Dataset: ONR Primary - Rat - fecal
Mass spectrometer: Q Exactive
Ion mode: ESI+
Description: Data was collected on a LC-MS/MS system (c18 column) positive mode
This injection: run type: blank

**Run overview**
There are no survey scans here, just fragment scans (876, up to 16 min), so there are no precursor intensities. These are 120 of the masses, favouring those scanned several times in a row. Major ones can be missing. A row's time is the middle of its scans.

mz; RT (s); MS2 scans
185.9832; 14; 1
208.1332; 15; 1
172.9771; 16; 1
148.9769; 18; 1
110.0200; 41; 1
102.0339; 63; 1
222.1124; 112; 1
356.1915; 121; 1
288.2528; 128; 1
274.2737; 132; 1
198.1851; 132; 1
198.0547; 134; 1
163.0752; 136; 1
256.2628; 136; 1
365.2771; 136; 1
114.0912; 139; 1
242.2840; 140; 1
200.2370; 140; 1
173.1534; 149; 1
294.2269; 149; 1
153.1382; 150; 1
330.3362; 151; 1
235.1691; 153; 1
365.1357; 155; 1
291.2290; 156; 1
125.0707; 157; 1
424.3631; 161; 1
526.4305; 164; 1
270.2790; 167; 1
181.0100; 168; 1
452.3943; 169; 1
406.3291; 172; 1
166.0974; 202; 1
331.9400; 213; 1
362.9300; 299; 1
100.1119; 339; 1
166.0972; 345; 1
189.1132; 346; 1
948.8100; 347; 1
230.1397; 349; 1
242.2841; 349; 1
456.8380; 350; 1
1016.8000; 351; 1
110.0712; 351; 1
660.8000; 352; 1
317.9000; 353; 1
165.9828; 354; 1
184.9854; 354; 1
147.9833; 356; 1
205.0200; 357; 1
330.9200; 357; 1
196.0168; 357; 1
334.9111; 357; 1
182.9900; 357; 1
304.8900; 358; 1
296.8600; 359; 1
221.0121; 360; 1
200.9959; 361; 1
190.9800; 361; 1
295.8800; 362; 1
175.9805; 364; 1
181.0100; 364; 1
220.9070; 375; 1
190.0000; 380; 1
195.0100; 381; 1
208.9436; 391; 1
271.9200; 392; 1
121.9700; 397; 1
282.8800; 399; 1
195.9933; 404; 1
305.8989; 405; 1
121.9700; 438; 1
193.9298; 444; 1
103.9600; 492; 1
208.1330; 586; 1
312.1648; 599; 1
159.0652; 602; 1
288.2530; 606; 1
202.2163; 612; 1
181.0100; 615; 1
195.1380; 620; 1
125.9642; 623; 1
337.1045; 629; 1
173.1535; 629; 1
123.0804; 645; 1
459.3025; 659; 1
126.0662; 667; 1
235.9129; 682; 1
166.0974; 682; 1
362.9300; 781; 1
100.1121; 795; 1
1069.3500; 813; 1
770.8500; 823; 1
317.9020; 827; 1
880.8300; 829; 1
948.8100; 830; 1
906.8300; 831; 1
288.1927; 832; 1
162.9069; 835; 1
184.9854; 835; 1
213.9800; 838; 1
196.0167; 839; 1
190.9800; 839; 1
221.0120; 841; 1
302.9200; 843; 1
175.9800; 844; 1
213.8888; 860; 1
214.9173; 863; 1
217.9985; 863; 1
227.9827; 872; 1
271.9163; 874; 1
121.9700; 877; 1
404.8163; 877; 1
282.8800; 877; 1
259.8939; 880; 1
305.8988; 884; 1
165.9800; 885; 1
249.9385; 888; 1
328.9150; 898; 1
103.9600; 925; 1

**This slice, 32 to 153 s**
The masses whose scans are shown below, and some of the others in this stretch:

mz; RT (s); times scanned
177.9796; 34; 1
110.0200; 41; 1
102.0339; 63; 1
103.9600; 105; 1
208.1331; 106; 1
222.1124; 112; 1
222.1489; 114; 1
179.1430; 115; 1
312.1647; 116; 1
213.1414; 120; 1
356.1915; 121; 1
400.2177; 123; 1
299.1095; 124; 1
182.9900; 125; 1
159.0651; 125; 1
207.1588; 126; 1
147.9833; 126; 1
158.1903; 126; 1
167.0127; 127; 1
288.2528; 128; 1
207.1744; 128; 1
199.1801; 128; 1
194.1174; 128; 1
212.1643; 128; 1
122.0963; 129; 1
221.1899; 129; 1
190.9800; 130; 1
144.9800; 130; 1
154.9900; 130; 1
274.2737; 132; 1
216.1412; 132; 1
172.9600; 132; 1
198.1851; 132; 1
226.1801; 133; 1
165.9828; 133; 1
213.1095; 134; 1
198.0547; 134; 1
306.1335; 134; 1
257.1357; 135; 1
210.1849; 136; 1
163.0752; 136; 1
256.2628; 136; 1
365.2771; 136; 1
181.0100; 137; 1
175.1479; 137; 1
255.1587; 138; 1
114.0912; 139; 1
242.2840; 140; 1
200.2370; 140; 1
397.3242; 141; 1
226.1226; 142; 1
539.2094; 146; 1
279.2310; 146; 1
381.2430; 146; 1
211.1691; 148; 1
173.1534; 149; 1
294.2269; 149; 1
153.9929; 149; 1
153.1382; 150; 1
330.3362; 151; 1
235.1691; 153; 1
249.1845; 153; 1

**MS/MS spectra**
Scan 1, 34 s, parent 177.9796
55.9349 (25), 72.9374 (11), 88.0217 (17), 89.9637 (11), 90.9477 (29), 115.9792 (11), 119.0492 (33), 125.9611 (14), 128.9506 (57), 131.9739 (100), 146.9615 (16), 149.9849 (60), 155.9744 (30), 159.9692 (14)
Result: Reads as inorganic or metal-containing ion. (p = 0.80)

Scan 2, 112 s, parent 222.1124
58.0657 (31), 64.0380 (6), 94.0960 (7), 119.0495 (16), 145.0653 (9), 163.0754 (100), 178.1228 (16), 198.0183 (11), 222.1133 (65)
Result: Composition C12H16NO3+; not identified further. (p = 1.00).
Possible structures for C12H16NO3 [M]+ (probability):
  C[N+](C)(C)CC(=O)c1ccc(C(=O)O)cc1 (in silico): 14%
  something else: 86%
Peak assignments:
  m/z 58.0657 C3H8N+ (C9H8O3 lost)
  m/z 119.0495 C8H7O+ (C4H9NO2 lost)
  m/z 145.0653 C10H9O+ (C2H7NO2 lost)
  m/z 163.0754 C10H11O2+ (C2H5NO lost)
  m/z 178.1228 C11H16NO+ (CO2 lost)
  m/z 222.1133 C12H16NO3+ (precursor)

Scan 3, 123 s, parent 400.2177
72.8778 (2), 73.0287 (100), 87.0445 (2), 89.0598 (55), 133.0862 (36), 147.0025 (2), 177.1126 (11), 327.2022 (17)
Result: Ion formula probably C16H34NO10+. (p = 0.65).
Possible structures for C16H30O10 [M+NH4]+ (probability):
  O=C(O)CCOCCOCCOCCOCCOCCOCCC(=O)O: 22%
  O=COCCOCCOCCOCCOCCOCCOCCOC=O (in silico): 3%
  something else: 75%
Peak assignments:
  m/z 73.0287 C3H5O2+
  m/z 89.0598 C4H9O2+
  m/z 133.0862 C6H13O3+
  m/z 177.1126 C8H17O4+
  m/z 327.2022 C14H31O8+ (C2H3NO2 lost)

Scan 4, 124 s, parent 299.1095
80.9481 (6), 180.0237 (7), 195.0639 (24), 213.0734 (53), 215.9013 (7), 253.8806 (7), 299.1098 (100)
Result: Unassigned.

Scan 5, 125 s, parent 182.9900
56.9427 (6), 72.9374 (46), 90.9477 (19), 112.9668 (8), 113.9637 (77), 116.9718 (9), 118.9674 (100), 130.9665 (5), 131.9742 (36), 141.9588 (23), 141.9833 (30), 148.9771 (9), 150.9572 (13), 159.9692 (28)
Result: Reads as inorganic or metal-containing ion. (p = 0.80)

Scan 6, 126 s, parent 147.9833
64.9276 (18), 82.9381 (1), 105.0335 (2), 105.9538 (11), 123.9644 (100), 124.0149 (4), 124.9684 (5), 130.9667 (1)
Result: Reads as inorganic or metal-containing ion. (p = 0.80)

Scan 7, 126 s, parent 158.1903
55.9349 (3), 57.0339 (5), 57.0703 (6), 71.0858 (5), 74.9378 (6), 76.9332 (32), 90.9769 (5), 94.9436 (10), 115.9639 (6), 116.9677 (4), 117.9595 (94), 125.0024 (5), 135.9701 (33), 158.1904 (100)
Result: Ion formula probably C10H24N+. Some main peaks are unassigned, so the spectrum may be mixed.

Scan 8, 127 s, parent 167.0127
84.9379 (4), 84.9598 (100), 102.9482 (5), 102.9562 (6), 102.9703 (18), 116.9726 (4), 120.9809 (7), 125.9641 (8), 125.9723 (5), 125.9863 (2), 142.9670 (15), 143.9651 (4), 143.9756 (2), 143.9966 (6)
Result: Reads as inorganic or metal-containing ion. (p = 0.80)

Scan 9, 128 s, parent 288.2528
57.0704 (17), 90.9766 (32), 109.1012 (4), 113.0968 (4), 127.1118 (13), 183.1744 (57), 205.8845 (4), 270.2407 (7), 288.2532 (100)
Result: Composition C16H34NO3+; not identified further. (p = 1.00).
Peak assignments:
  m/z 57.0704 C4H9+
  m/z 109.1012 C8H13+
  m/z 113.0968 C7H13O+ (C9H21NO2 lost)
  m/z 127.1118 C8H15O+ (C8H19NO2 lost)
  m/z 183.1744 C12H23O+ (C4H11NO2 lost)
  m/z 288.2532 C16H34NO3+ (precursor)

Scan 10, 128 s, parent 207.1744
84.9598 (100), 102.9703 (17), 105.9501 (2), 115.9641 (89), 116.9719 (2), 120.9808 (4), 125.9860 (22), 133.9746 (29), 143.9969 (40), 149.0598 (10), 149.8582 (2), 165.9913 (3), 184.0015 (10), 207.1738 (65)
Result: Ion formula probably C14H23O+. The call may need more than this one scan. Some main peaks are unassigned, so the spectrum may be mixed.

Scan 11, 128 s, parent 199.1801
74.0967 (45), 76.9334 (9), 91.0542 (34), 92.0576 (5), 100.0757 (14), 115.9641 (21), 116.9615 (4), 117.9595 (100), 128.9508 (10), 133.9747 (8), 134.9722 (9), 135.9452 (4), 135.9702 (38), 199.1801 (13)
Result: Ion formula probably C11H23N2O+. Some main peaks are unassigned, so the spectrum may be mixed.

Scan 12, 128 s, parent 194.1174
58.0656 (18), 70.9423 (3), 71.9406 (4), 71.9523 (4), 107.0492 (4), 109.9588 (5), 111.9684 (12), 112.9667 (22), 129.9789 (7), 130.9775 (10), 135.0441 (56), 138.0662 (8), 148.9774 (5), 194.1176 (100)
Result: Likely formula C11H16NO2 ([M]+, ion C11H16NO2+). (p = 0.74).
Possible structures for C11H16NO2 [M]+ (probability):
  (4-carboxyphenyl)methyl-trimethylazanium, C[N+](C)(C)Cc1ccc(C(=O)O)cc1: 32%
  something else: 68%
Peak assignments:
  m/z 58.0656 C3H8N+ (C8H8O2 lost)
  m/z 107.0492 C7H7O+ (C4H9NO lost)
  m/z 135.0441 C8H7O2+ (C3H9N lost)
  m/z 194.1176 C11H16NO2+ (precursor)

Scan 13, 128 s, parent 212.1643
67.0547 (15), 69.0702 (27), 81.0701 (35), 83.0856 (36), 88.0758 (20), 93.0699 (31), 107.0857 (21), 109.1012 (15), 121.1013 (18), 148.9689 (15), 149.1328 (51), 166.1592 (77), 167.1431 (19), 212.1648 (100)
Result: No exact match. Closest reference: Dodecanedioic acid, O=C(O)CCCCCCCCCCC(=O)O ([M+H-H2O]+ 213.1485), shifted by -0.9840 (+HN -O). 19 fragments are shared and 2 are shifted. Ion formula C12H22NO2+. The link is tentative.
Peak assignments:
  m/z 67.0547 C5H7+ (C7H15NO2 lost)
  m/z 69.0702 C5H9+ (C7H13NO2 lost)
  m/z 81.0701 C6H9+ (C6H13NO2 lost)
  m/z 83.0856 C6H11+ (C6H11NO2 lost)
  m/z 88.0758 C4H10NO+ (C8H12O lost)
  m/z 93.0699 C7H9+ (C5H13NO2 lost)
  m/z 107.0857 C8H11+ (C4H11NO2 lost)
  m/z 109.1012 C8H13+ (C4H9NO2 lost)
  m/z 121.1013 C9H13+ (C3H9NO2 lost)
  m/z 149.1328 C11H17+ (CH5NO2 lost)
  m/z 166.1592 C11H20N+ (CH2O2 lost)
  m/z 167.1431 C11H19O+ (CH3NO lost)
  m/z 212.1648 C12H22NO2+ (precursor)

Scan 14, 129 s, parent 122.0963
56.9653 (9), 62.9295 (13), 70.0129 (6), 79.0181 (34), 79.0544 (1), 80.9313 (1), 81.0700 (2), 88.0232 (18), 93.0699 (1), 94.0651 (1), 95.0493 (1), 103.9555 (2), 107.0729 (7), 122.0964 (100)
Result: Likely formula C8H11N ([M+H]+, ion C8H12N+).

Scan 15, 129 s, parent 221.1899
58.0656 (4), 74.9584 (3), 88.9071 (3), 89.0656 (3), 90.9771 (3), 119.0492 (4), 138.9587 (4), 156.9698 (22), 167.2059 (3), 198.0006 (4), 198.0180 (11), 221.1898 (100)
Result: Ion formula probably C15H25O+. A better scan would help confirm this.

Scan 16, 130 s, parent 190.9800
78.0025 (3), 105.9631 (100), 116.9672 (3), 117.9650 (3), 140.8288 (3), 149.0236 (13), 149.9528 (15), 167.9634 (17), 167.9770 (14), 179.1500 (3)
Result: Reads as inorganic or metal-containing ion. (p = 0.80)

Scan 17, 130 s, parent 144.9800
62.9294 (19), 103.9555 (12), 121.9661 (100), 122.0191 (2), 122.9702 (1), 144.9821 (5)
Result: Reads as inorganic or metal-containing ion. A better scan would help confirm this. (p = 0.78)

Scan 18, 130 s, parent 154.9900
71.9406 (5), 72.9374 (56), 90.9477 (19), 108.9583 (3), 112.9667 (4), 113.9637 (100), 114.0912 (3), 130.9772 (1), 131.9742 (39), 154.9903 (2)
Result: Reads as inorganic or metal-containing ion. (p = 0.80)

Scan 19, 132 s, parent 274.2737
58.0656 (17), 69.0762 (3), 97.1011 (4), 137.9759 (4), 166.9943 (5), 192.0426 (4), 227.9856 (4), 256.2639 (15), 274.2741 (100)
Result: Composition C16H36NO2+; not identified further. (p = 0.96).
Possible structures for C16H32O2 [M+NH4]+ (probability):
  hydroxyhexadecanal, CCCCCCCCCCCCCCC(O)C=O: 12%
  something else: 88%
Peak assignments:
  m/z 58.0656 C3H8N+
  m/z 97.1011 C7H13+
  m/z 256.2639 C16H34NO+ (H2O lost)
  m/z 274.2741 C16H36NO2+ (precursor)

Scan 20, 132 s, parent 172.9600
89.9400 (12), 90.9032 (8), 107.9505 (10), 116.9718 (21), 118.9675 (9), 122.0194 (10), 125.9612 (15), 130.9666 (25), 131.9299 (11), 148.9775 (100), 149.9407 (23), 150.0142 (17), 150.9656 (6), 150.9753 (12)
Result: Reads as inorganic or metal-containing ion. (p = 0.80)

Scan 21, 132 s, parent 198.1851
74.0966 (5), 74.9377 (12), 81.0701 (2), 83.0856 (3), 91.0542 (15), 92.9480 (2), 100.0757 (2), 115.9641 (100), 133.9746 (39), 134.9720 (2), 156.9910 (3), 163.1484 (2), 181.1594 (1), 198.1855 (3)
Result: Composition C12H24NO+; not identified further. A better scan would help confirm this. Some main peaks are unassigned, so the spectrum may be mixed.

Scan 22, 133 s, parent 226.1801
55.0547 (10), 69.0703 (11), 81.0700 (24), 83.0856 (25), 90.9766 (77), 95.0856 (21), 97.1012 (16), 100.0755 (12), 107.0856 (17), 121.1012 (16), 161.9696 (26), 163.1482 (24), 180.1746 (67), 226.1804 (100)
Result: Ion formula probably C13H24NO2+. (p = 0.88).
Peak assignments:
  m/z 55.0547 C4H7+ (C9H17NO2 lost)
  m/z 69.0703 C5H9+ (C8H15NO2 lost)
  m/z 81.0700 C6H9+ (C7H15NO2 lost)
  m/z 83.0856 C6H11+ (C7H13NO2 lost)
  m/z 95.0856 C7H11+ (C6H13NO2 lost)
  m/z 97.1012 C7H13+ (C6H11NO2 lost)
  m/z 100.0755 C5H10NO+ (C8H14O lost)
  m/z 107.0856 C8H11+ (C5H13NO2 lost)
  m/z 121.1012 C9H13+ (C4H11NO2 lost)
  m/z 163.1482 C12H19+ (CH5NO2 lost)
  m/z 180.1746 C12H22N+ (CH2O2 lost)
  m/z 226.1804 C13H24NO2+ (precursor)

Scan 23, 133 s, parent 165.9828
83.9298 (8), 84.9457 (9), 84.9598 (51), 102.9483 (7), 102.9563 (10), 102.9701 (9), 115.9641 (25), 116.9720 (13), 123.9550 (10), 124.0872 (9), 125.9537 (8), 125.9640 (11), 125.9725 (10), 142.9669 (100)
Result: Reads as inorganic or metal-containing ion. (p = 0.80)

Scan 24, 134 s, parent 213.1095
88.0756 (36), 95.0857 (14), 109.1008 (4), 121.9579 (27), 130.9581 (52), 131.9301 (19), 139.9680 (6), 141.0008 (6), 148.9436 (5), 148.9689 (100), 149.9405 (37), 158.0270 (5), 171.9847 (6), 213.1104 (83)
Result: Not annotated.

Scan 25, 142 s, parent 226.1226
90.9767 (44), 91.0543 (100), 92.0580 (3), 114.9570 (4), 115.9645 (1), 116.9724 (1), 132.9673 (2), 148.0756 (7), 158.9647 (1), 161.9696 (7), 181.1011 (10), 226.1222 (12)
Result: Composition C15H16NO+; not identified further. A better scan would help confirm this. (p = 0.96).
Peak assignments:
  m/z 91.0543 C7H7+ (C8H9NO lost)
  m/z 148.0756 C9H10NO+ (C6H6 lost)
  m/z 181.1011 C14H13+ (CH3NO lost)
  m/z 226.1222 C15H16NO+ (precursor)

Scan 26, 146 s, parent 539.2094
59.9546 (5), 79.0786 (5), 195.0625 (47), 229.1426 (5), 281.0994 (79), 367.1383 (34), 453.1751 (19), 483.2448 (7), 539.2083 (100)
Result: Composition C24H36NaO12+; not identified further. (p = 1.00).
Peak assignments:
  m/z 195.0625 C8H12NaO4+
  m/z 229.1426 C12H21O4+
  m/z 281.0994 C12H18NaO6+
  m/z 539.2083 C24H36NaO12+ (precursor)

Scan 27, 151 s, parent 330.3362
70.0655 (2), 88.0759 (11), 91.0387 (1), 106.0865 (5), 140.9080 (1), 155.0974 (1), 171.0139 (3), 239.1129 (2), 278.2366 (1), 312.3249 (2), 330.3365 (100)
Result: Composition C20H44NO2+; not identified further. (p = 1.00).
Peak assignments:
  m/z 312.3249 C20H42NO+ (H2O lost)
  m/z 330.3365 C20H44NO2+ (precursor)

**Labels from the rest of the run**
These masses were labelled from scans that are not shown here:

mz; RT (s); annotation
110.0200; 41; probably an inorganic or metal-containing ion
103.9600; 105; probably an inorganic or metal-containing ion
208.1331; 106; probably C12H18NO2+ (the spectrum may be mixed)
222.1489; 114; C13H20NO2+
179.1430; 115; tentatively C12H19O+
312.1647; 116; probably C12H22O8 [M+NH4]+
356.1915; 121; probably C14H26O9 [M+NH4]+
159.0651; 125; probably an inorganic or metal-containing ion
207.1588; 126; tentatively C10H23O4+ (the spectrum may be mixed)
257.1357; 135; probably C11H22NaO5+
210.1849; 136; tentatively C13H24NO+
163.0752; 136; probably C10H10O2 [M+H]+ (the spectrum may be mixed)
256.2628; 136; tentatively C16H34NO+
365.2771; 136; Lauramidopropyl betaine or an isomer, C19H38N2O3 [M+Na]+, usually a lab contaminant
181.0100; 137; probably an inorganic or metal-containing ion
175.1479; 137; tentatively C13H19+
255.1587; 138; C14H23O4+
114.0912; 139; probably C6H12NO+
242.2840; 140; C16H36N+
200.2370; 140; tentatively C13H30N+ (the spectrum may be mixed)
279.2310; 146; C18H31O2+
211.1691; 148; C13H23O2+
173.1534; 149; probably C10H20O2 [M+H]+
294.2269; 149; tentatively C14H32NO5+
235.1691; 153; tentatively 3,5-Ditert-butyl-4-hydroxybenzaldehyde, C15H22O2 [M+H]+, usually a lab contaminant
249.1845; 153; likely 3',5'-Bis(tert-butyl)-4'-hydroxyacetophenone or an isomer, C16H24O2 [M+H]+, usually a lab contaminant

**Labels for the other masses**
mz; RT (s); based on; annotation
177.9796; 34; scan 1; probably an inorganic or metal-containing ion
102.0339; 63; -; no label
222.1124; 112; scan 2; C12H16NO3+
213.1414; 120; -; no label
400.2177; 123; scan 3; tentatively C16H34NO10+
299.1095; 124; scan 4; no label
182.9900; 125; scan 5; probably an inorganic or metal-containing ion
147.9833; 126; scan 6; probably an inorganic or metal-containing ion
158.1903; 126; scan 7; tentatively C10H24N+ (the spectrum may be mixed)
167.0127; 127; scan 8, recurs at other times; probably an inorganic or metal-containing ion (perhaps background, or a peak's tail)
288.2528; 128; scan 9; C16H34NO3+
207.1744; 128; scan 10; tentatively C14H23O+ (the spectrum may be mixed)
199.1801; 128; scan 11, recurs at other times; tentatively C11H23N2O+ (the spectrum may be mixed) (perhaps background, or a peak's tail)
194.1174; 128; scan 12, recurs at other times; probably C11H16NO2 [M]+ (perhaps background, or a peak's tail)
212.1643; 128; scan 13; C12H22NO2+
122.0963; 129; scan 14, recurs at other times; probably C8H11N [M+H]+ (perhaps background, or a peak's tail)
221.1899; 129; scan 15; tentatively C15H25O+
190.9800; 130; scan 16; probably an inorganic or metal-containing ion
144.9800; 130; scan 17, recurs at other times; probably an inorganic or metal-containing ion (perhaps background, or a peak's tail)
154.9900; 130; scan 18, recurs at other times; probably an inorganic or metal-containing ion (perhaps background, or a peak's tail)
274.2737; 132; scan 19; C16H36NO2+
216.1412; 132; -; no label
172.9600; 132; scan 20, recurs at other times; probably an inorganic or metal-containing ion (perhaps background, or a peak's tail)
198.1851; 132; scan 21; probably C12H24NO+ (the spectrum may be mixed)
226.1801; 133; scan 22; tentatively C13H24NO2+
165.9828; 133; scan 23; probably an inorganic or metal-containing ion
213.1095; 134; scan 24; no label
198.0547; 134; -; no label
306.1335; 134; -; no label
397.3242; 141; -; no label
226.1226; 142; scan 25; probably C15H16NO+
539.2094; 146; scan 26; C24H36NaO12+
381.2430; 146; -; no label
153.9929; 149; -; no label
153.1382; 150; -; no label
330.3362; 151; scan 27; C20H44NO2+